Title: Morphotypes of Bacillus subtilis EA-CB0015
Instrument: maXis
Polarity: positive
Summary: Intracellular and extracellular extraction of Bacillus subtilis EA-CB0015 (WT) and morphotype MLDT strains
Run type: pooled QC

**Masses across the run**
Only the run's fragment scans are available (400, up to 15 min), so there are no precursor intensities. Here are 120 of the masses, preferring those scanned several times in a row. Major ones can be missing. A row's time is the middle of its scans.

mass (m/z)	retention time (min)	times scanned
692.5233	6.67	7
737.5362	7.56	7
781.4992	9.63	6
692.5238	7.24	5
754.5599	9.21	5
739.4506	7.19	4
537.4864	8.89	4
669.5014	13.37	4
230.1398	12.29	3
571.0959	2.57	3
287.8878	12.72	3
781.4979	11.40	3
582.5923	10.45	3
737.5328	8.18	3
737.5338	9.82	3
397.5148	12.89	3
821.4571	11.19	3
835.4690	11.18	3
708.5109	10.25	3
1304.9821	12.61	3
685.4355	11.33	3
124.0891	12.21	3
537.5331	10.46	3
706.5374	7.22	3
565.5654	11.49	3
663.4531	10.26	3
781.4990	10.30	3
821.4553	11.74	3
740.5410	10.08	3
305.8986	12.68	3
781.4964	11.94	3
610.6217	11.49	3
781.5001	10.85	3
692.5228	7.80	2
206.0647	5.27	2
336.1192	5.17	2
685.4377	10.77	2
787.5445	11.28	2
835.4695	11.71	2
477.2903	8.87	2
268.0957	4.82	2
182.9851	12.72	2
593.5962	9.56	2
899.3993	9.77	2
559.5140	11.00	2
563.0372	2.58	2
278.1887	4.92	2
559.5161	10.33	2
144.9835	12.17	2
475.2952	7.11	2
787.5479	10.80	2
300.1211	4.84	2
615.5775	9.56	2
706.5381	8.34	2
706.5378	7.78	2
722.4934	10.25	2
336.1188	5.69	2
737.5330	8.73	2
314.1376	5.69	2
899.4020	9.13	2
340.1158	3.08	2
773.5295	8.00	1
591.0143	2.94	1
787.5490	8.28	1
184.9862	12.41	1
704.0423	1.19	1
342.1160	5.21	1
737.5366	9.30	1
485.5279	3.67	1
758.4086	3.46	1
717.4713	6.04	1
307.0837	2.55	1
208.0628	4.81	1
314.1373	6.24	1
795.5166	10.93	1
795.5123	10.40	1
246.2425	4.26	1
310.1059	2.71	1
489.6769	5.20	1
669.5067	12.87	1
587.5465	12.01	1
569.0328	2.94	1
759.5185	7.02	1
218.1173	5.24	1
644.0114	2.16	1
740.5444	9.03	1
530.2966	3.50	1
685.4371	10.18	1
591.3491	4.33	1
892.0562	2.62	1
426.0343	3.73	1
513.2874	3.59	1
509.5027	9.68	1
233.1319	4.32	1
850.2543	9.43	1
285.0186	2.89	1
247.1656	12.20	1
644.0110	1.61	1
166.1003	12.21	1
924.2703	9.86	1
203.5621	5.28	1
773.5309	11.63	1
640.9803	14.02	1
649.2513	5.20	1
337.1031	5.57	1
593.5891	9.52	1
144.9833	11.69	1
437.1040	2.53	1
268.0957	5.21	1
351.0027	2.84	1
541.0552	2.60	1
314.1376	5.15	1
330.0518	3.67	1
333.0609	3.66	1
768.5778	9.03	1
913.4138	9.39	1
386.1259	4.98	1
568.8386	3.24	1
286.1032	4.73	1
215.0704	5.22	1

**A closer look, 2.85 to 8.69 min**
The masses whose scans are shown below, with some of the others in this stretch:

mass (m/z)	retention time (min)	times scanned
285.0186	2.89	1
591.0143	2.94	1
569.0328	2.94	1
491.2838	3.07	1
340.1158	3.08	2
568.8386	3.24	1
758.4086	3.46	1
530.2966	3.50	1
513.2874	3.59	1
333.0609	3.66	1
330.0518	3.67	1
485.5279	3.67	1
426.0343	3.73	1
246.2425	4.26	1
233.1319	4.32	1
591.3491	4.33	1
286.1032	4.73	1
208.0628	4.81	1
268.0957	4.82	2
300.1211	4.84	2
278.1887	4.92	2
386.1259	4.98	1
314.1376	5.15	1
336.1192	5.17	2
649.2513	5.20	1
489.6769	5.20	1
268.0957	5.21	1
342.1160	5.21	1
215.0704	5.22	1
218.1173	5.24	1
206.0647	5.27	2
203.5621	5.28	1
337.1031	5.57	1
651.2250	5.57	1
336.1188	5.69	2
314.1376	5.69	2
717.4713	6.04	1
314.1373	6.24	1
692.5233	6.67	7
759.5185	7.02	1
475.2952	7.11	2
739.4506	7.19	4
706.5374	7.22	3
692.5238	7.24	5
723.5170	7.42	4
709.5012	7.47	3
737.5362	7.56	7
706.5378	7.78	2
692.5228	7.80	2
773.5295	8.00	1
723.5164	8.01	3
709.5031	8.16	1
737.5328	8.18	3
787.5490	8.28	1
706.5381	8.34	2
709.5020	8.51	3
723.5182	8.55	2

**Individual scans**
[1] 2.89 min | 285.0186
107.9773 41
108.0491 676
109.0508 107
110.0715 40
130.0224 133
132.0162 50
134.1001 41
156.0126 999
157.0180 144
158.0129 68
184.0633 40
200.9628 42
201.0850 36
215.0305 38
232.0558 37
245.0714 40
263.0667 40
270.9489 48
Tentative composition C10H10ClN4O2S+.

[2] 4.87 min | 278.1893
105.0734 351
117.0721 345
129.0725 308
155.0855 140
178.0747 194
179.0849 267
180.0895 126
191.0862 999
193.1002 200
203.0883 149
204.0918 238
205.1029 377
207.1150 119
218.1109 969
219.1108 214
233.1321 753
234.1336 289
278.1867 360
The ion is C20H24N+. Confidence 0.98. Likely class: Dibenzocycloheptenes. This scan alone may not settle the call.
Annotated peaks: 155.0855: C12H11+ | 179.0849: C14H11+ (loss of C6H13N) | 191.0862: C15H11+ (loss of C5H13N) | 193.1002: C15H13+ (loss of C5H11N) | 205.1029: C16H13+ (loss of C4H11N) | 233.1321: C18H17+ (loss of C2H7N)

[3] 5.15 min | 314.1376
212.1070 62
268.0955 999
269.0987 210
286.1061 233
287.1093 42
[M+H]+ of C18H19NO4; probably Coumarin 314, CCOC(=O)c1cc2cc3c4c(c2oc1=O)CCCN4CCC3 or a near isomer. Confidence 0.82. Likely class: Coumarins and derivatives.
Candidates for C18H19NO4 [M+H]+, with the chance of each: Coumarin 314, CCOC(=O)c1cc2cc3c4c(c2oc1=O)CCCN4CCC3, p=0.46 | other, p=0.54
Annotated peaks: 212.1070: C14H14NO+ | 268.0955: C16H14NO3+ (loss of C2H6O) | 286.1061: C16H16NO4+ (loss of C2H4)

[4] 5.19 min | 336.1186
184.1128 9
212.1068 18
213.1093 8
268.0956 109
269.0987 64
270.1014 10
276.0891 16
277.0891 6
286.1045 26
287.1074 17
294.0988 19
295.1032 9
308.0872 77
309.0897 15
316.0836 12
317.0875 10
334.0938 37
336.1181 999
Appears at about the same time as scan 3, and together they fit one molecule, C18H19NO4, as [M+H]+ there and [M+Na]+ here. Going by this scan only: Mass differences fit C2H4 to 308.0872. Tentative formulas, best first: C16H19FN3O2S+, score 0.54; C16H22N3OS2+, score 0.20. Top candidate: [M+H]+ of C16H18FN3O2S. Under C16H19FN3O2S+: assigned ions: 308.0872 C14H15FN3O2S+, 294.0988 C15H17FNO2S+, 286.1045 C12H17FN3O2S+. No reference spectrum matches.

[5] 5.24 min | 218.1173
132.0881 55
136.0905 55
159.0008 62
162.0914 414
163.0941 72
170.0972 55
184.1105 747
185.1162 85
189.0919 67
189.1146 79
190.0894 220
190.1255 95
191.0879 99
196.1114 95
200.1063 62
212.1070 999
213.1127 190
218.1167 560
The ion is C13H16NO2+. This scan alone may not settle the call.

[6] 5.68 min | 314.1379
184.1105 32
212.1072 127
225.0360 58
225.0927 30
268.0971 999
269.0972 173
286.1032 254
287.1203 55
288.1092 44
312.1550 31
Likely Coumarin 314, CCOC(=O)c1cc2cc3c4c(c2oc1=O)CCCN4CCC3 (C18H19NO4, [M+H]+). This scan alone may not settle the call. Confidence 0.89.
Candidates for C18H19NO4 [M+H]+, with the chance of each: Coumarin 314, CCOC(=O)c1cc2cc3c4c(c2oc1=O)CCCN4CCC3, p=0.89 | other, p=0.11
Annotated peaks: 212.1072: C14H14NO+ | 268.0971: C16H14NO3+ (loss of C2H6O)

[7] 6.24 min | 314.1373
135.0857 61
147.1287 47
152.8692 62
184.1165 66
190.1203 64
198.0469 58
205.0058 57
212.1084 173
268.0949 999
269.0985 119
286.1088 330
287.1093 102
Mass differences fit C2H4 to 286.1088, C2H6O to 268.0949. Formula: undetermined. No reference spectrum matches.

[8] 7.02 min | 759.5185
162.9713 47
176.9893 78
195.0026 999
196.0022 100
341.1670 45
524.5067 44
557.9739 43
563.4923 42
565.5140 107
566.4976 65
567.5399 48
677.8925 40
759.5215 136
Tentative composition C39H77NaO10P+.
Annotated peaks: 195.0026: C3H9NaO6P+ | 567.5399: C36H71O4+ | 759.5215: precursor

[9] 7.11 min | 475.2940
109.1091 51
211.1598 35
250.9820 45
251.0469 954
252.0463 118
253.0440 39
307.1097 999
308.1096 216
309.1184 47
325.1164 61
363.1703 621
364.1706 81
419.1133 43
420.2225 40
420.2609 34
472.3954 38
Ion C28H44O4P+, likely [M+H]+ of C28H43O4P; structure open. Confidence 0.88.
Annotated peaks: 251.0469: C12H12O4P+ | 307.1097: C16H20O4P+ | 363.1703: C20H28O4P+

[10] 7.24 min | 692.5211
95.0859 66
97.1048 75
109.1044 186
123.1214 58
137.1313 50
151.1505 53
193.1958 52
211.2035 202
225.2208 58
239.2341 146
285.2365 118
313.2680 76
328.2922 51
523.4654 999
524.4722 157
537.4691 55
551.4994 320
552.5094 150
PE 32:0, C37H74NO8P, [M+H]+; phosphatidylethanolamine by its class-specific fragments. Only the total of carbons and double bonds is known.
Annotated peaks: 95.0859: C7H11+ | 193.1958: C14H25+ | 225.2208: C15H29O+ | 524.4722: C32H62NO4+

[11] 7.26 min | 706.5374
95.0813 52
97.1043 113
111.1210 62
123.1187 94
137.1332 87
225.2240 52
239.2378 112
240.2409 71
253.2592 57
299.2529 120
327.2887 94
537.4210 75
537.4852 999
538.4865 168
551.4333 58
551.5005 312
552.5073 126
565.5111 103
The ion is C38H77NO8P+. Confidence 0.98. Likely class: Glycerophospholipids.
Annotated peaks: 137.1332: C10H17+ | 225.2240: C15H29O+ | 239.2378: C16H31O+ | 327.2887: C20H39O3+

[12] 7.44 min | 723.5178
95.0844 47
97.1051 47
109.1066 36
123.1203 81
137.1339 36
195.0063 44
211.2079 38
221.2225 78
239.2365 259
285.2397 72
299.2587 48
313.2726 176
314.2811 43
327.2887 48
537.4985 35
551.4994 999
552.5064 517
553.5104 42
Tentative composition C38H76O10P+.
Annotated peaks: 95.0844: C7H11+ | 195.0063: C5H8O6P+ | 239.2365: C16H31O+ | 299.2587: C18H35O3+ | 313.2726: C19H37O3+ | 327.2887: C20H39O3+

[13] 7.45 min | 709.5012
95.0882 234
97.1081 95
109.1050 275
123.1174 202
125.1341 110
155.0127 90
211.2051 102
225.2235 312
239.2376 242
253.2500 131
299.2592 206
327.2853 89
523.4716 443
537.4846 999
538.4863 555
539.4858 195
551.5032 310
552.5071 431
Ion C37H74O10P+, likely [M+H]+ of C37H73O10P; structure open. Confidence 0.93. Likely class: Glycerophospholipids.
Annotated peaks: 123.1174: C9H15+ | 125.1341: C9H17+ | 211.2051: C14H27O+ | 225.2235: C15H29O+ | 239.2376: C16H31O+ | 299.2592: C18H35O3+ | 523.4716: C33H63O4+ | 551.5032: C35H67O4+

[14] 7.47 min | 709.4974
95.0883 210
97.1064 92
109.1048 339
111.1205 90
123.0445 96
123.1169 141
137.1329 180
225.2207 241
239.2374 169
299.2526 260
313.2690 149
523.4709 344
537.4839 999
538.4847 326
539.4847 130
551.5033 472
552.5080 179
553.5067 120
Ion C37H74O10P+, likely [M+H]+ of C37H73O10P; structure open. Confidence 0.94. Likely class: Glycerophospholipids.
Annotated peaks: 123.0445: C7H7O2+ | 123.1169: C9H15+ | 137.1329: C10H17+ | 225.2207: C15H29O+ | 239.2374: C16H31O+ | 523.4709: C33H63O4+ | 551.5033: C35H67O4+

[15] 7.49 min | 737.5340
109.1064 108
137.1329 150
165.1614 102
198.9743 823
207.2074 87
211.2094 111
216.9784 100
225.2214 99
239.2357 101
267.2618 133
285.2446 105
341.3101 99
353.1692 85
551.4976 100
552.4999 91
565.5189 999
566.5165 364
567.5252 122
Ion C39H78O10P+, likely [M+H]+ of C39H77O10P; structure open. Confidence 0.75.
Annotated peaks: 137.1329: C10H17+ | 225.2214: C15H29O+ | 239.2357: C16H31O+ | 285.2446: C17H33O3+ | 565.5189: C36H69O4+

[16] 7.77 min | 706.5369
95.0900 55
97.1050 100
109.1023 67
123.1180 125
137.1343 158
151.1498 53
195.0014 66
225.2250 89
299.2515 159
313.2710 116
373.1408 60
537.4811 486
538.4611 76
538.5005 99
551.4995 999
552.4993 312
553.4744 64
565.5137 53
Probably PE 33:0, C38H76NO8P, as [M+H]+. Confidence 0.82.
Annotated peaks: 109.1023: C8H13+ | 123.1180: C9H15+ | 137.1343: C10H17+ | 151.1498: C11H19+ | 538.5005: C37H64NO+ | 552.4993: C34H66NO4+ | 553.4744: C34H66O3P+

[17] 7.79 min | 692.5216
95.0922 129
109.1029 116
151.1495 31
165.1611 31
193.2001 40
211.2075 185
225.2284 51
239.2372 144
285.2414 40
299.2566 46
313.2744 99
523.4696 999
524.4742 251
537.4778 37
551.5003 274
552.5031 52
The ion is C37H75NO8P+. Confidence 0.96.
Annotated peaks: 109.1029: C8H13+ | 211.2075: C14H27O+ | 239.2372: C16H31O+ | 285.2414: C17H33O3+ | 299.2566: C18H35O3+ | 313.2744: C19H37O3+

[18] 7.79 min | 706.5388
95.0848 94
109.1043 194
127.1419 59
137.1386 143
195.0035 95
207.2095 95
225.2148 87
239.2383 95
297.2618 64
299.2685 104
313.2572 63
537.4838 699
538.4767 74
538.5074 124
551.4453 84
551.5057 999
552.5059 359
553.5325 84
The ion is C38H77NO8P+. Confidence 0.94.
Annotated peaks: 95.0848: C7H11+ | 207.2095: C15H27+ | 239.2383: C16H31O+ | 551.4453: C30H64O6P+ | 551.5057: C35H67O4+

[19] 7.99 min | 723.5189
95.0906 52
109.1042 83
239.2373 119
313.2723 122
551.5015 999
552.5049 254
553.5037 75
Tentative composition C38H76O10P+.
Annotated peaks: 239.2373: C16H31O+ | 313.2723: C19H37O3+

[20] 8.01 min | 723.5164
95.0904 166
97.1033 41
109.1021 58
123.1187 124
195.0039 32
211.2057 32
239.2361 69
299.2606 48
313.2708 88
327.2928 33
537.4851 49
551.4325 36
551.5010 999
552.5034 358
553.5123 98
Tentative composition C38H76O10P+.
Annotated peaks: 109.1021: C8H13+ | 123.1187: C9H15+ | 239.2361: C16H31O+ | 299.2606: C18H35O3+

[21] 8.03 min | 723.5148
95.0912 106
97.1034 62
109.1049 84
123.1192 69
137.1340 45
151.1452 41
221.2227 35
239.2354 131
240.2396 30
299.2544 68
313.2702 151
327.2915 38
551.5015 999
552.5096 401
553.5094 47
Tentative composition C38H76O10P+.
Annotated peaks: 137.1340: C10H17+

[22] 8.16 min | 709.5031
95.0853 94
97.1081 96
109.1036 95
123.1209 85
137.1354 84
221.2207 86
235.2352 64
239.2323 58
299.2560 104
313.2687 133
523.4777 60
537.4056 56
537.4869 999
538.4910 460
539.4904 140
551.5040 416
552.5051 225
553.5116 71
Ion C37H74O10P+, likely [M+H]+ of C37H73O10P; structure open. Confidence 0.94.
Annotated peaks: 95.0853: C7H11+ | 523.4777: C33H63O4+ | 537.4869: C34H65O4+ | 551.5040: C35H67O4+

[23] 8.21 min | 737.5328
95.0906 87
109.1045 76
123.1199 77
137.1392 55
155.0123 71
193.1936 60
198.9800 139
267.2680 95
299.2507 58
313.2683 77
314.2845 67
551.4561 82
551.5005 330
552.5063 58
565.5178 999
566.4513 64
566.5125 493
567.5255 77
Ion C39H78O10P+, likely [M+H]+ of C39H77O10P; structure open. Confidence 0.75. Likely class: Glycerophospholipids.
Annotated peaks: 198.9800: C7H4O5P+ | 267.2680: C18H35O+ | 565.5178: C36H69O4+

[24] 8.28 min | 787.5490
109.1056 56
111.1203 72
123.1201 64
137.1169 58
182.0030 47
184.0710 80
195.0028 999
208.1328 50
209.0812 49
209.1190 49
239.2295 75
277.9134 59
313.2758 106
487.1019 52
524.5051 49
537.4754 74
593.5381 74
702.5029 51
Ion C41H81NaO10P+, likely [M+Na]+ of C41H81O10P; structure open. Confidence 0.79.
Annotated peaks: 195.0028: C3H9NaO6P+ | 209.0812: C11H13O4+ | 209.1190: C12H17O3+ | 313.2758: C19H37O3+

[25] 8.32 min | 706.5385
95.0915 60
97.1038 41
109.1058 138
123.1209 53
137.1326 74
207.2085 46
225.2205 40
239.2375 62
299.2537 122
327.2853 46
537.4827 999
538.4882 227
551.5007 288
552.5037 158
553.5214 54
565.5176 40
The ion is C38H77NO8P+. Confidence 0.98. Likely class: Glycerophospholipids.
Annotated peaks: 137.1326: C10H17+ | 239.2375: C16H31O+ | 553.5214: C35H69O4+

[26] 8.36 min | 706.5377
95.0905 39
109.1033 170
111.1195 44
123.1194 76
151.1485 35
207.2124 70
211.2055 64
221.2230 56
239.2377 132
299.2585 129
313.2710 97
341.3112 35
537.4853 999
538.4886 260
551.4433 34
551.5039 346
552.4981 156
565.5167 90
Ion C38H77NO8P+, likely [M+H]+ of C38H76NO8P; structure open. Confidence 0.92.
Candidates for C38H76NO8P [M+H]+, with the chance of each: PE-NMe2(16:0/15:0), CCCCCCCCCCCCCCCC(=O)OCC(COP(=O)(O)OCCN(C)C)OC(=O)CCCCCCCCCCCCCC, p=0.07 | PE-NMe2(15:0/16:0), CCCCCCCCCCCCCCCC(=O)OC(COC(=O)CCCCCCCCCCCCCC)COP(=O)(O)OCCN(C)C, p=0.05 | CCCCCCCCCCCCCCCC(=O)OC(COC(=O)CCCCCCCCCCCCCC)COP(=O)(O)OCCCCN, p=0.03 | other, p=0.85
Annotated peaks: 207.2124: C15H27+ | 211.2055: C14H27O+ | 239.2377: C16H31O+ | 299.2585: C18H35O3+ | 551.5039: C35H67O4+ | 552.4981: C34H66NO4+ | 565.5167: C36H69O4+

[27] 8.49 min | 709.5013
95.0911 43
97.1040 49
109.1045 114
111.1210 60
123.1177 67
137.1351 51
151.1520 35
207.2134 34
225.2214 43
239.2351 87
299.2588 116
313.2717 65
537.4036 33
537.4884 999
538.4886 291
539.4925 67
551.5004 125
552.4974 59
Ion C37H74O10P+, likely [M+H]+ of C37H73O10P; structure open. Confidence 0.97.
Annotated peaks: 123.1177: C9H15+ | 225.2214: C15H29O+ | 299.2588: C18H35O3+ | 313.2717: C19H37O3+ | 537.4884: C34H65O4+

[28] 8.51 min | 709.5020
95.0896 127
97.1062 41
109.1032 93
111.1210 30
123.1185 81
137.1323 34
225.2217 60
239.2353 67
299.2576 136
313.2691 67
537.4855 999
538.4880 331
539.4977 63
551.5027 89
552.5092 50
Ion C37H74O10P+, likely [M+H]+ of C37H73O10P; structure open. Confidence 0.98.
Annotated peaks: 123.1185: C9H15+ | 225.2217: C15H29O+ | 299.2576: C18H35O3+ | 551.5027: C35H67O4+

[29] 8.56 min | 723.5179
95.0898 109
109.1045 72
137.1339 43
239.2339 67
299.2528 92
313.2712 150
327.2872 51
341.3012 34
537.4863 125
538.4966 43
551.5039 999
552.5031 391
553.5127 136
Tentative composition C38H76O10P+.
Annotated peaks: 137.1339: C10H17+ | 537.4863: C34H65O4+ | 551.5039: C35H67O4+

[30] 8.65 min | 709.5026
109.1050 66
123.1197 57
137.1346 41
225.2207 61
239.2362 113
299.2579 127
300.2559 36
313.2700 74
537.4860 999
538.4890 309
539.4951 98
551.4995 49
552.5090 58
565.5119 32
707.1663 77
Ion C37H74O10P+, likely [M+H]+ of C37H73O10P; structure open. Confidence 0.96.
Annotated peaks: 225.2207: C15H29O+ | 239.2362: C16H31O+ | 299.2579: C18H35O3+

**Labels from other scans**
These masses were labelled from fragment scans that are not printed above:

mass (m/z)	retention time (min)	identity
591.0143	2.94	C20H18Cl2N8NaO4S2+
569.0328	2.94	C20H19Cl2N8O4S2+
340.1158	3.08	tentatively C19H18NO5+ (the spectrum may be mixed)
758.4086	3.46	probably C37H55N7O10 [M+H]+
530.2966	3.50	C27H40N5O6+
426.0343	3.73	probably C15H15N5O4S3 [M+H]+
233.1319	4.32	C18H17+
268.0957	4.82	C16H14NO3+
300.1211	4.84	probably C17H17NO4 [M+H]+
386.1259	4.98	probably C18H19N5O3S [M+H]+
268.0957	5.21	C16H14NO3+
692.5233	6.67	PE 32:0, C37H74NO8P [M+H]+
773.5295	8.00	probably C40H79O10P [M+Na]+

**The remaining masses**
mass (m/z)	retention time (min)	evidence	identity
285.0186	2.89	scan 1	tentatively C10H10ClN4O2S+
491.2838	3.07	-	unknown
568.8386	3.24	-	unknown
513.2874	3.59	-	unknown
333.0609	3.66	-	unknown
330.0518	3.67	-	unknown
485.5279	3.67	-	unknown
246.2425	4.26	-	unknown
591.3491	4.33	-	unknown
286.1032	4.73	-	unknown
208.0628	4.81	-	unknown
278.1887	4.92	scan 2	probably C20H24N+
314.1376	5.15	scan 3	likely Coumarin 314 or an isomer, C18H19NO4 [M+H]+, usually a lab contaminant
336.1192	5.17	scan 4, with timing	probably [M+Na]+ of the molecule that gives 314.1376 (likely Coumarin 314 or an isomer), usually a lab contaminant
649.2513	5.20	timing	probably [2M+Na]+ of the molecule that gives 314.1376 (likely Coumarin 314 or an isomer), usually a lab contaminant
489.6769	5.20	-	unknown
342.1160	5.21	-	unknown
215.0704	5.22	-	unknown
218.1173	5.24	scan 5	probably C13H16NO2+
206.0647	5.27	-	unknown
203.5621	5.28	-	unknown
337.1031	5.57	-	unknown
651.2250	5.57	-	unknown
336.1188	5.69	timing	probably [M+Na]+ of the molecule that gives 314.1376 (likely Coumarin 314), usually a lab contaminant
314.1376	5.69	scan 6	likely Coumarin 314, C18H19NO4 [M+H]+, usually a lab contaminant
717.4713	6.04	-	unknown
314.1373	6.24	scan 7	unknown
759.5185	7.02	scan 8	tentatively C39H77NaO10P+
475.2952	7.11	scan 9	probably C28H43O4P [M+H]+
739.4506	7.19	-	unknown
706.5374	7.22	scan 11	C38H77NO8P+
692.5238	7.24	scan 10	PE 32:0, C37H74NO8P [M+H]+
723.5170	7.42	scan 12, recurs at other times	tentatively C38H76O10P+ (perhaps background, or a peak's tail)
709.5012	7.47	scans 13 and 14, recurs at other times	probably C37H73O10P [M+H]+ (perhaps background, or a peak's tail)
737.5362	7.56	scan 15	probably C39H77O10P [M+H]+
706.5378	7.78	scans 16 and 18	likely PE 33:0, C38H76NO8P [M+H]+
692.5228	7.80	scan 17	C37H75NO8P+
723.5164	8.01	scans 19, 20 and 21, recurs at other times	tentatively C38H76O10P+ (perhaps background, or a peak's tail)
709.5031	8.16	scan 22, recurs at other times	probably C37H73O10P [M+H]+ (perhaps background, or a peak's tail)
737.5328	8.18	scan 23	probably C39H77O10P [M+H]+
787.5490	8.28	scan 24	probably C41H81O10P [M+Na]+
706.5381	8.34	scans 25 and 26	probably C38H76NO8P [M+H]+
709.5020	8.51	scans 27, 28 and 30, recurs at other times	probably C37H73O10P [M+H]+ (perhaps background, or a peak's tail)
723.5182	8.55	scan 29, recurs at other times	tentatively C38H76O10P+ (perhaps background, or a peak's tail)

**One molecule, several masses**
- At 5.15 min, 3 masses probably come from one molecule, likely Coumarin 314 or an isomer (C18H19NO4), usually a lab contaminant: 314.1376 [M+H]+, 336.1192 [M+Na]+ and 649.2513 [2M+Na]+.
- At 5.69 min, 2 masses probably come from one molecule, likely Coumarin 314 (C18H19NO4), usually a lab contaminant: 314.1376 [M+H]+ and 336.1188 [M+Na]+.